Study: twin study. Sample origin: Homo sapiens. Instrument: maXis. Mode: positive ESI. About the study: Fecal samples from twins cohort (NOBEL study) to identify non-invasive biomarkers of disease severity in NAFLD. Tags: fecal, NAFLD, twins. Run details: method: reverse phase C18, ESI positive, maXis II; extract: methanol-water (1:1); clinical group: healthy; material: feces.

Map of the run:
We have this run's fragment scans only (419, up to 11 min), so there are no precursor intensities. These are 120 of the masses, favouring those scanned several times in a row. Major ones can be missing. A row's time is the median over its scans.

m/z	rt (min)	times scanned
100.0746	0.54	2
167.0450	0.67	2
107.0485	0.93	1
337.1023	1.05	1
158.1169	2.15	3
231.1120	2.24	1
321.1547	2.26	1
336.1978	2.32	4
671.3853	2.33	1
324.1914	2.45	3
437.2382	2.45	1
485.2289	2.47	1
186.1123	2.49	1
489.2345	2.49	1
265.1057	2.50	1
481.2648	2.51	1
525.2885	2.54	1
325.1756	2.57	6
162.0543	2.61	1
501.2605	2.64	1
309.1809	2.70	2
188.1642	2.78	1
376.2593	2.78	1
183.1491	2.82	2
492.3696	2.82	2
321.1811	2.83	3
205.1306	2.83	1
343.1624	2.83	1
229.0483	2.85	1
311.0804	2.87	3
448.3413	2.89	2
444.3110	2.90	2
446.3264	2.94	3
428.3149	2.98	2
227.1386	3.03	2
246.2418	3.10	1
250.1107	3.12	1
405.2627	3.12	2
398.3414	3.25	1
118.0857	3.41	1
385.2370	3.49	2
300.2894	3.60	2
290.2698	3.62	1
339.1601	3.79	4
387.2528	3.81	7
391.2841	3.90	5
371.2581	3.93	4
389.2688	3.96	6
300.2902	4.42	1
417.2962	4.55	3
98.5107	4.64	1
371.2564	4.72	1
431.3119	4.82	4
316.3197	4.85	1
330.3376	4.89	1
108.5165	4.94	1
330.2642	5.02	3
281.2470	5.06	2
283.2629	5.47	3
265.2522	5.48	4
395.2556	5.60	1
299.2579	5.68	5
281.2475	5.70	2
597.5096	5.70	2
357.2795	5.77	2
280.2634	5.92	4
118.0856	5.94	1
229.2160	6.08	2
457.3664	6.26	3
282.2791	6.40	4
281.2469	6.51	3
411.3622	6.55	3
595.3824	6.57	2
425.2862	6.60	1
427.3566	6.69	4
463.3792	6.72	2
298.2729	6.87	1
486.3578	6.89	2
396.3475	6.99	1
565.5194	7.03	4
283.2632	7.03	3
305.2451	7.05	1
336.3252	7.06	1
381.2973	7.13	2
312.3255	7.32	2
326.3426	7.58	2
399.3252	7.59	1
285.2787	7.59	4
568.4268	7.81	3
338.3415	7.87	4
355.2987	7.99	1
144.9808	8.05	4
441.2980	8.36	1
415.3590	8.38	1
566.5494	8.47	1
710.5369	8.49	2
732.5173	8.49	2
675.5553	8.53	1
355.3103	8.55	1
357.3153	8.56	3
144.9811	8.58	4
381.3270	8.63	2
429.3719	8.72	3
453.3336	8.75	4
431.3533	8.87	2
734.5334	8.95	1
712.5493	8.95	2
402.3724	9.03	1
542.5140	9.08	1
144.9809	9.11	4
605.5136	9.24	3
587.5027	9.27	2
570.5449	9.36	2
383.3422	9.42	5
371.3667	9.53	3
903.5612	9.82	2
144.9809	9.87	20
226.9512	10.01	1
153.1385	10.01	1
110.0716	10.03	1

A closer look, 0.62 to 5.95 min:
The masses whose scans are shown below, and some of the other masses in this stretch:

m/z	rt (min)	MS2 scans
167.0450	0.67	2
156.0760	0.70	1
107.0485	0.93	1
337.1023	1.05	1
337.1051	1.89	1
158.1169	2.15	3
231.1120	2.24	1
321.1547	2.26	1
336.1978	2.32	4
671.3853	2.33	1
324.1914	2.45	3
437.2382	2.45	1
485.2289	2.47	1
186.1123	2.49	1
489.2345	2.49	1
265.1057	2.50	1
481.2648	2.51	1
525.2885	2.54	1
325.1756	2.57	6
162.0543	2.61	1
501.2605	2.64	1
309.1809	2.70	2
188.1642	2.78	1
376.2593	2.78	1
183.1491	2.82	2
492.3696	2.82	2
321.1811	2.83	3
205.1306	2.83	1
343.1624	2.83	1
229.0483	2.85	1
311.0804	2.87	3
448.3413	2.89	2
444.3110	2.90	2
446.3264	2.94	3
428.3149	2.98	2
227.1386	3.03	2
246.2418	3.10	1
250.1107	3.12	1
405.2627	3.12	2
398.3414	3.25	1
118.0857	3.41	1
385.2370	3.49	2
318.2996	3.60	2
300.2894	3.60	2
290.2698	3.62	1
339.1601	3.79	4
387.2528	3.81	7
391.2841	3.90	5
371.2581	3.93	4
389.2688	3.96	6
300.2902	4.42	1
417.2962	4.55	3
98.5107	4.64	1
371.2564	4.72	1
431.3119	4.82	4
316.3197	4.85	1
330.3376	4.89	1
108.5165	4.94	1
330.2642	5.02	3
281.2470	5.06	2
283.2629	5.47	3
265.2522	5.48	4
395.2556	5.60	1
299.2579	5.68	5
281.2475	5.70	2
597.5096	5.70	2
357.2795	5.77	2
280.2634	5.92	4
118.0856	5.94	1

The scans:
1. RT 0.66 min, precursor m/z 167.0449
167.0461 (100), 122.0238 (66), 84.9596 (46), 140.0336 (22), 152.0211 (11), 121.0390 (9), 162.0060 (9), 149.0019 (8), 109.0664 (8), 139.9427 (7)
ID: Mass differences fit HCN to 140.0336, CH3NO to 122.0238, CH2O2 to 121.0390. Small ions: 140.0336 C6H6NO3+.

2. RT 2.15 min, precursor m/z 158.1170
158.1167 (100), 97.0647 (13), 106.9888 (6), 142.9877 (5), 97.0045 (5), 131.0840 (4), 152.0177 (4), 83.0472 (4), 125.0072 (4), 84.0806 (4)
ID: Likely formula C8H15NO2 ([M+H]+, ion C8H16NO2+).

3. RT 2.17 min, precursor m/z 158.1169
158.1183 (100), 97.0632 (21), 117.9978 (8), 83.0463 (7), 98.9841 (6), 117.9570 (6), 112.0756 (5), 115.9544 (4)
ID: Likely formula C8H15NO2 ([M+H]+, ion C8H16NO2+).

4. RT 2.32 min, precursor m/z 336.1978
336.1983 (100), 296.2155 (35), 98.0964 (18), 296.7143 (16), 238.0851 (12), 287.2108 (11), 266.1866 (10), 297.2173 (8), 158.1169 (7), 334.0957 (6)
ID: Small ions: 98.0964 C6H12N+.

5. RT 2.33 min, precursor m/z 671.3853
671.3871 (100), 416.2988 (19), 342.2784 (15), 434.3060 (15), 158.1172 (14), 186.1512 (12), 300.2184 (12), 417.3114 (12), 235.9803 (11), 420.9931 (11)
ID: No confident match or formula.

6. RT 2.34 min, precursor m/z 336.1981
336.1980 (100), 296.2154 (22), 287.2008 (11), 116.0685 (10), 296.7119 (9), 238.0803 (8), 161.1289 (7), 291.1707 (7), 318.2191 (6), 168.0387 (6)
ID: No confident match or formula.

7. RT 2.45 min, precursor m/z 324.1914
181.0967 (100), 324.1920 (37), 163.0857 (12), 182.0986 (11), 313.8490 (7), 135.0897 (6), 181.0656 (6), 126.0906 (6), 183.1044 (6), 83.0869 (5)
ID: Likely formula C16H25N3O4 ([M+H]+, ion C16H26N3O4+). This scan alone may not settle the call. (p = 0.73).
Assigned peaks: m/z 126.0906 C7H12NO+ loss of C9H14N2O3; m/z 163.0857 C9H11N2O+ loss of C7H15NO3; m/z 181.0967 C9H13N2O2+ loss of C7H13NO2; m/z 324.1920 C16H26N3O4+ (precursor)

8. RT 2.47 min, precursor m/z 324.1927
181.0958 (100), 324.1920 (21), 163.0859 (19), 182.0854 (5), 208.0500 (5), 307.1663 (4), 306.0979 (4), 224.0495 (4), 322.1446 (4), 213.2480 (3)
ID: Likely formula C16H25N3O4 ([M+H]+, ion C16H26N3O4+). This scan alone may not settle the call. (p = 0.73).
Assigned peaks: m/z 163.0859 C9H11N2O+ loss of C7H15NO3; m/z 181.0958 C9H13N2O2+ loss of C7H13NO2; m/z 324.1920 C16H26N3O4+ (precursor)

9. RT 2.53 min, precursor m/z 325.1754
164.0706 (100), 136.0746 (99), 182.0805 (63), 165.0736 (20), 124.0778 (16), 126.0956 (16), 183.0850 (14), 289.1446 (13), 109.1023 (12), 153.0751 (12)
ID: Likely formula C16H24N2O5 ([M+H]+, ion C16H25N2O5+). (p = 0.78).
Assigned peaks: m/z 136.0746 C8H10NO+ loss of C8H15NO4; m/z 153.0751 C5H13O5+ loss of C11H12N2; m/z 164.0706 C9H10NO2+ loss of C7H15NO3; m/z 182.0805 C9H12NO3+ loss of C7H13NO2

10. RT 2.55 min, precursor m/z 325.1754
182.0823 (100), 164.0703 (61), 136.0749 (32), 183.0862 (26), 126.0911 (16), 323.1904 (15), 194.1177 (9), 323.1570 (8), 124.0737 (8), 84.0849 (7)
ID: Tentative composition C16H25N2O5+. This scan alone may not settle the call.

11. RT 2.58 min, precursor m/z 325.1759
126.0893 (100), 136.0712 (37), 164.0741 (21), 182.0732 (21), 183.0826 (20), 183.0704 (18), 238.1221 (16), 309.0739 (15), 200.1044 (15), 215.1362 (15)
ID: Tentative composition C16H25N2O5+. This scan alone may not settle the call. Much of the strong signal is not assigned to this ion.

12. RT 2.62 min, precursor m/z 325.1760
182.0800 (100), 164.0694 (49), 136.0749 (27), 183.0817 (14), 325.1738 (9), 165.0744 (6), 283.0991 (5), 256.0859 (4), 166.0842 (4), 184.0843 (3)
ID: Likely formula C16H24N2O5 ([M+H]+, ion C16H25N2O5+). This scan alone may not settle the call. (p = 0.71).
Assigned peaks: m/z 136.0749 C8H10NO+ loss of C8H15NO4; m/z 164.0694 C9H10NO2+ loss of C7H15NO3; m/z 182.0800 C9H12NO3+ loss of C7H13NO2; m/z 325.1738 C16H25N2O5+ (precursor)

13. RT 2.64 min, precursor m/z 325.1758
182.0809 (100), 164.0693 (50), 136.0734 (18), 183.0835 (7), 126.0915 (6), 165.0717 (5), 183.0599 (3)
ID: Tentative composition C16H25N2O5+. This scan alone may not settle the call. (p = 0.71).
Assigned peaks: m/z 126.0915 C7H12NO+ loss of C9H13NO4; m/z 164.0693 C9H10NO2+ loss of C7H15NO3; m/z 182.0809 C9H12NO3+ loss of C7H13NO2

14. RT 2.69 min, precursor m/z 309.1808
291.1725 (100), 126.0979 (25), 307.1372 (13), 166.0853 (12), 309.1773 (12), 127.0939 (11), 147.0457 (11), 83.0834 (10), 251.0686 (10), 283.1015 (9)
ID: Tentative composition C16H25N2O4+.

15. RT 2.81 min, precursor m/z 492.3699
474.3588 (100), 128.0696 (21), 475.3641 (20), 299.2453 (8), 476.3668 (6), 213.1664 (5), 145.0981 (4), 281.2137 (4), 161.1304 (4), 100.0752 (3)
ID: Likely formula C29H49NO5 ([M+H]+, ion C29H50NO5+). (p = 0.85). Likely class: Steroids and steroid derivatives.
Assigned peaks: m/z 128.0696 C6H10NO2+; m/z 474.3588 C29H48NO4+ loss of H2O

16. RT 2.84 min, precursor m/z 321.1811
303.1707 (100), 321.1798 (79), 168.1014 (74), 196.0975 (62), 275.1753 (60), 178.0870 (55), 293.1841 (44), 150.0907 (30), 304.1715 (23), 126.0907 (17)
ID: Likely formula C17H24N2O4 ([M+H]+, ion C17H25N2O4+). (p = 0.89).
Assigned peaks: m/z 126.0907 C7H12NO+ loss of C10H13NO3; m/z 150.0907 C9H12NO+ loss of C8H13NO3; m/z 168.1014 C9H14NO2+ loss of C8H11NO2; m/z 275.1753 C16H23N2O2+ loss of CH2O2; m/z 293.1841 C16H25N2O3+ loss of CO; m/z 303.1707 C17H23N2O3+ loss of H2O; m/z 321.1798 C17H25N2O4+ (precursor)

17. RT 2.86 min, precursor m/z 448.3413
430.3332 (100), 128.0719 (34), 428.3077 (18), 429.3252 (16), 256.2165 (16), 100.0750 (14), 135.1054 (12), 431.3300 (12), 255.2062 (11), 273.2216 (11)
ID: Tentative composition C27H46NO4+. This scan alone may not settle the call.

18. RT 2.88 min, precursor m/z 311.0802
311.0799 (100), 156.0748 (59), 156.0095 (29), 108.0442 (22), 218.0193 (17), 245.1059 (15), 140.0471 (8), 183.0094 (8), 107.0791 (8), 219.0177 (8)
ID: [M+H]+ of C12H14N4O4S; best candidate, uncertain: Sulfadimethoxine, COc1cc(NS(=O)(=O)c2ccc(N)cc2)nc(OC)n1. (p = 0.56). Likely class: Benzene and substituted derivatives.
Assigned peaks: m/z 108.0442 C6H6NO+; m/z 140.0471 C7H8O3+•; m/z 156.0095 C4H4N4OS+•; m/z 219.0177 C5H7N4O4S+ loss of C7H8; m/z 311.0799 C12H15N4O4S+ (precursor)
Chance of each structure for C12H14N4O4S [M+H]+: Sulfadimethoxine, COc1cc(NS(=O)(=O)c2ccc(N)cc2)nc(OC)n1 56%; Sulfadoxine, COc1ncnc(NS(=O)(=O)c2ccc(N)cc2)c1OC 18%; sulphamoprine, COc1cc(OC)nc(NS(=O)(=O)c2ccc(N)cc2)n1 13%; something else 13%

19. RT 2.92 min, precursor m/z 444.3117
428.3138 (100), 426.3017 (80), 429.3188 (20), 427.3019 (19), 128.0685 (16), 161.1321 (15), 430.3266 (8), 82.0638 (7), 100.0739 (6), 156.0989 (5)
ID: Tentative composition C27H42NO4+. This scan alone may not settle the call.

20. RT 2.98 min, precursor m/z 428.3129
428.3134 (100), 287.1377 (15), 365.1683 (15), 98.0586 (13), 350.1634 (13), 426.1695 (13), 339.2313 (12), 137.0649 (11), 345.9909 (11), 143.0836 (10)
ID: Tentative composition C27H42NO3+. This scan alone may not settle the call.

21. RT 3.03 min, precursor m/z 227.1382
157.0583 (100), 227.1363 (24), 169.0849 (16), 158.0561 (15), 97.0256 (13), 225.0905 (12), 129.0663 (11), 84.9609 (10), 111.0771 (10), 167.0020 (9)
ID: The ion is C11H19N2O3+. This scan alone may not settle the call. Much of the strong signal is not assigned to this ion.

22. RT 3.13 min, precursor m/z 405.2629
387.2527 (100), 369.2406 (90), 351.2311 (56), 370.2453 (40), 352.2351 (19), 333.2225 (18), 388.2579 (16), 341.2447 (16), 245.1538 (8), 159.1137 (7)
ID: The ion is C24H37O5+. This scan alone may not settle the call. (p = 0.96).
Assigned peaks: m/z 245.1538 C16H21O2+ loss of C8H16O3; m/z 341.2447 C23H33O2+ loss of CH2O2 + H2O; m/z 351.2311 C24H31O2+ loss of 3 H2O; m/z 369.2406 C24H33O3+ loss of 2 H2O; m/z 387.2527 C24H35O4+ loss of H2O

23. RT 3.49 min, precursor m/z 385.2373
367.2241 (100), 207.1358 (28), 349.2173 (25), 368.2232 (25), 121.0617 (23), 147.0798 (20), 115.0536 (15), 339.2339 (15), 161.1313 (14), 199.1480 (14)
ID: The ion is C24H33O4+. This scan alone may not settle the call.

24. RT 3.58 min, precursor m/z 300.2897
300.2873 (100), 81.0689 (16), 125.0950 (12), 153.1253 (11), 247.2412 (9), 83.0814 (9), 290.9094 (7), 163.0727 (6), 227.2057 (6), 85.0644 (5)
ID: The ion is C18H38NO2+.

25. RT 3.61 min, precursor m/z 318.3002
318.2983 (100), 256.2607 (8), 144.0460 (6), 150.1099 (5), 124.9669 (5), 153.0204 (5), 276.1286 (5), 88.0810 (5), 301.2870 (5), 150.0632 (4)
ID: Tentative composition C18H40NO3+.

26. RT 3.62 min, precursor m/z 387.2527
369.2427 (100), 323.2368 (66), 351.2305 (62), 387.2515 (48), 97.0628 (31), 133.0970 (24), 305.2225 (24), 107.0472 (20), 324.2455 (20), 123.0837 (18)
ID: Likely formula C24H34O4 ([M+H]+, ion C24H35O4+).

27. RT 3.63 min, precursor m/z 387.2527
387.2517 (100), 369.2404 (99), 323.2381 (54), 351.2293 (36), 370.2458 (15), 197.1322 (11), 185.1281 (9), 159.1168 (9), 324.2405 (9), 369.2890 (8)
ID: Likely formula C24H34O4 ([M+H]+, ion C24H35O4+). This scan alone may not settle the call. (p = 0.70).
Assigned peaks: m/z 159.1168 C12H15+; m/z 197.1322 C15H17+ loss of C9H18O4; m/z 351.2293 C24H31O2+ loss of 2 H2O; m/z 369.2404 C24H33O3+ loss of H2O; m/z 387.2517 C24H35O4+ (precursor)
Chance of each structure for C24H34O4 [M+H]+: 1,7-Dioxo-5beta-chol-2-en-24-oic acid, CC(CCC(=O)O)C1CCC2C3C(=O)CC4CC=CC(=O)C4(C)C3CCC12C 6%; 7,12-Dioxochol-5-en-24-oic Acid, CC(CCC(=O)O)C1CCC2C3C(=O)C=C4CCCCC4(C)C3CC(=O)C12C 4%; 3,12-Dioxochol-4-en-24-oic Acid, CC(CCC(=O)O)C1CCC2C3CCC4=CC(=O)CCC4(C)C3CC(=O)C12C 4%; something else 86%

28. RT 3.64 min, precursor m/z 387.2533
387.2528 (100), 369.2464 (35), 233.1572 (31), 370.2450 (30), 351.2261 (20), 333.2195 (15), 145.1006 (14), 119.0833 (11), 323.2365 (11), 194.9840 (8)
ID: The ion is C24H35O4+.

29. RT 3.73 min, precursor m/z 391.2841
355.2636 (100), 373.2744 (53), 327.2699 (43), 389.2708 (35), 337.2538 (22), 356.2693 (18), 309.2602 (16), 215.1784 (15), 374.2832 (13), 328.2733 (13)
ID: Tentatively 12-Ketolithocholic acid, CC(CCC(=O)O)C1CCC2C3CCC4CC(O)CCC4(C)C3CC(=O)C12C or a related isomer (C24H38O4, [M+H]+). (p = 0.51). Likely class: Steroids and steroid derivatives.
Assigned peaks: m/z 215.1784 C16H23+ loss of C8H16O4; m/z 355.2636 C24H35O2+ loss of 2 H2O; m/z 373.2744 C24H37O3+ loss of H2O
Chance of each structure for C24H38O4 [M+H]+: 12-Ketolithocholic acid, CC(CCC(=O)O)C1CCC2C3CCC4CC(O)CCC4(C)C3CC(=O)C12C 16%; 3beta-Hydroxy-11-oxo-5beta-cholan-24-oic Acid, CC(CCC(=O)O)C1CCC2C3CCC4CC(O)CCC4(C)C3C(=O)CC12C 5%; 3a,7k-chenodeoxy-cholic-acid, CC(CCC(=O)O)C1CCC2C3C(=O)CC4CC(O)CCC4(C)C3CCC12C 4%; something else 75%

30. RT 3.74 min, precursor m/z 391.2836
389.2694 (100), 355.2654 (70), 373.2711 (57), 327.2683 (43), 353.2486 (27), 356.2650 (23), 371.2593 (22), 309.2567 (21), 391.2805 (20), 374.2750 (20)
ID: The ion is C24H39O4+. This scan alone may not settle the call.

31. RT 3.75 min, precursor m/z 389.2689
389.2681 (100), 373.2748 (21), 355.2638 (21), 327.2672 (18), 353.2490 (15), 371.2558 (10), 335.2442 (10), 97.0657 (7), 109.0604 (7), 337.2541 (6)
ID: The ion is C24H37O4+. This scan alone may not settle the call.

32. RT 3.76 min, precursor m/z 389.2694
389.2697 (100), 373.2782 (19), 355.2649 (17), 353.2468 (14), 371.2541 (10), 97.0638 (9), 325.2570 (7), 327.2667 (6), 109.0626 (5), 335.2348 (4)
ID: Likely formula C24H36O4 ([M+H]+, ion C24H37O4+).

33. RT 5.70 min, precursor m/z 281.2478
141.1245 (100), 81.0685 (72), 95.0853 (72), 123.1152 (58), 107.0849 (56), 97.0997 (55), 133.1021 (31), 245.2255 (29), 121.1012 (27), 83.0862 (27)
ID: The ion is C18H33O2+.

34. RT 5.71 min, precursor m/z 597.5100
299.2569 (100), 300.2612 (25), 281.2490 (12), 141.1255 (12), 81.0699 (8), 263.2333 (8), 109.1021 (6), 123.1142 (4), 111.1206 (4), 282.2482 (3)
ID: Tentative composition C36H69O6+. This scan alone may not settle the call. (p = 0.77).
Assigned peaks: m/z 81.0699 C6H9+; m/z 299.2569 C18H35O3+

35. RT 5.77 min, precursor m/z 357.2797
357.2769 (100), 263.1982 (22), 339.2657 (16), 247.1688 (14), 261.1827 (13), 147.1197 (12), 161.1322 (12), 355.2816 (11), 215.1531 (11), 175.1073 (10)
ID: Tentative composition C24H37O2+.

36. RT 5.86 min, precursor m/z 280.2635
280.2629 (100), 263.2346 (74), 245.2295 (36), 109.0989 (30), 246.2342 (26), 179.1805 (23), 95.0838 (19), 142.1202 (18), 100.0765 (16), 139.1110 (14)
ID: Tentative composition C18H34NO+.

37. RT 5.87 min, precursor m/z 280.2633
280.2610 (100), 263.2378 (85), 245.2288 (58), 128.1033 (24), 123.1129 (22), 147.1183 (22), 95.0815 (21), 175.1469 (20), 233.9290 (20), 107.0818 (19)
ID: The ion is C18H34NO+. Much of the strong signal is not assigned to this ion.

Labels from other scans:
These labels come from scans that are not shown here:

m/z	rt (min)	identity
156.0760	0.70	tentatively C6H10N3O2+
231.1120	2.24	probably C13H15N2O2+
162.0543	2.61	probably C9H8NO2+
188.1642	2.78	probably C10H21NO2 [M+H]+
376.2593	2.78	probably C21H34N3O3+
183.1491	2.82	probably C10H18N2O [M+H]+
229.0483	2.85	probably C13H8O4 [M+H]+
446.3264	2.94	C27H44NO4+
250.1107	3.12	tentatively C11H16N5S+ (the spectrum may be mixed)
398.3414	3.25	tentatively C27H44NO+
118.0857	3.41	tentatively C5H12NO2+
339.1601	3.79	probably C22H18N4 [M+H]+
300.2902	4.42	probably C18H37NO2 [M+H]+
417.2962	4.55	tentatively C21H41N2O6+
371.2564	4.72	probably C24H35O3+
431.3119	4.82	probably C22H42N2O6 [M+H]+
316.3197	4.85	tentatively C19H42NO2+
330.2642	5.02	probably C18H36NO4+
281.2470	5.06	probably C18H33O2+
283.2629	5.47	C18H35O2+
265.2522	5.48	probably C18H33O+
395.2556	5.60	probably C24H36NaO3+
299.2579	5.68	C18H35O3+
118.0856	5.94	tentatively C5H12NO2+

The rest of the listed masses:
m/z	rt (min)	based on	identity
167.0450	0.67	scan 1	unknown
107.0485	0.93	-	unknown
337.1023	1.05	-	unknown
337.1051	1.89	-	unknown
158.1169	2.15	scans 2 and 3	probably C8H15NO2 [M+H]+
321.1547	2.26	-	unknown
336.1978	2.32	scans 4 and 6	unknown
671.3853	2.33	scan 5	unknown
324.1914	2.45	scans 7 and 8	probably C16H25N3O4 [M+H]+
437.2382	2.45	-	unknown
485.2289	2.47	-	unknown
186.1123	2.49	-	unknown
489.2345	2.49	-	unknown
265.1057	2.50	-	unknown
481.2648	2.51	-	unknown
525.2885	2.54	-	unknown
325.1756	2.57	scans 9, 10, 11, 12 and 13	probably C16H24N2O5 [M+H]+
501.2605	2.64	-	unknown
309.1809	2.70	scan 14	tentatively C16H25N2O4+
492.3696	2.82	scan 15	probably C29H49NO5 [M+H]+
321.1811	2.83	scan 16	probably C17H24N2O4 [M+H]+
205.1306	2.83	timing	probably [M+Na]+ of the molecule that gives 183.1491 (C10H18N2O)
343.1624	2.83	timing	probably [M+Na]+ of the molecule that gives 321.1811 (C17H24N2O4)
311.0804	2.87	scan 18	tentatively Sulfadimethoxine, C12H14N4O4S [M+H]+, often an added standard
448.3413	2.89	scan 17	tentatively C27H46NO4+
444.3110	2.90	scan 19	tentatively C27H42NO4+
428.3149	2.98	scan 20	tentatively C27H42NO3+
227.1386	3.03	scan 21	probably C11H19N2O3+ (the spectrum may be mixed)
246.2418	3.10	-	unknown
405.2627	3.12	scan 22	probably C24H37O5+
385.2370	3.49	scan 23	probably C24H33O4+
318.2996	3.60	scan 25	tentatively C18H40NO3+
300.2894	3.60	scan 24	probably C18H38NO2+
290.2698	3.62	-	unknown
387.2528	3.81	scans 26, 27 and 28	probably C24H34O4 [M+H]+
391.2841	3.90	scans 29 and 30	tentatively 12-Ketolithocholic acid or an isomer, C24H38O4 [M+H]+
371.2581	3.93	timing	probably [M+H-H2O]+ of the molecule that gives 389.2688 (C24H36O4)
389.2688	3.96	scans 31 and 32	probably C24H36O4 [M+H]+
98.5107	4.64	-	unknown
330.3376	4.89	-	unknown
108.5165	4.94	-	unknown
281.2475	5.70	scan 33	probably C18H33O2+
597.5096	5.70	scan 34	tentatively C36H69O6+
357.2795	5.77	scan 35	tentatively C24H37O2+
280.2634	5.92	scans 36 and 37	tentatively C18H34NO+

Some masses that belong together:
- At 2.82 min, 2 masses probably come from one molecule, C10H18N2O: 183.1491 [M+H]+ and 205.1306 [M+Na]+.
- At 2.83 min, 2 masses probably come from one molecule, C17H24N2O4: 321.1811 [M+H]+ and 343.1624 [M+Na]+.
- At 3.96 min, 2 masses probably come from one molecule, C24H36O4: 389.2688 [M+H]+ and 371.2581 [M+H-H2O]+.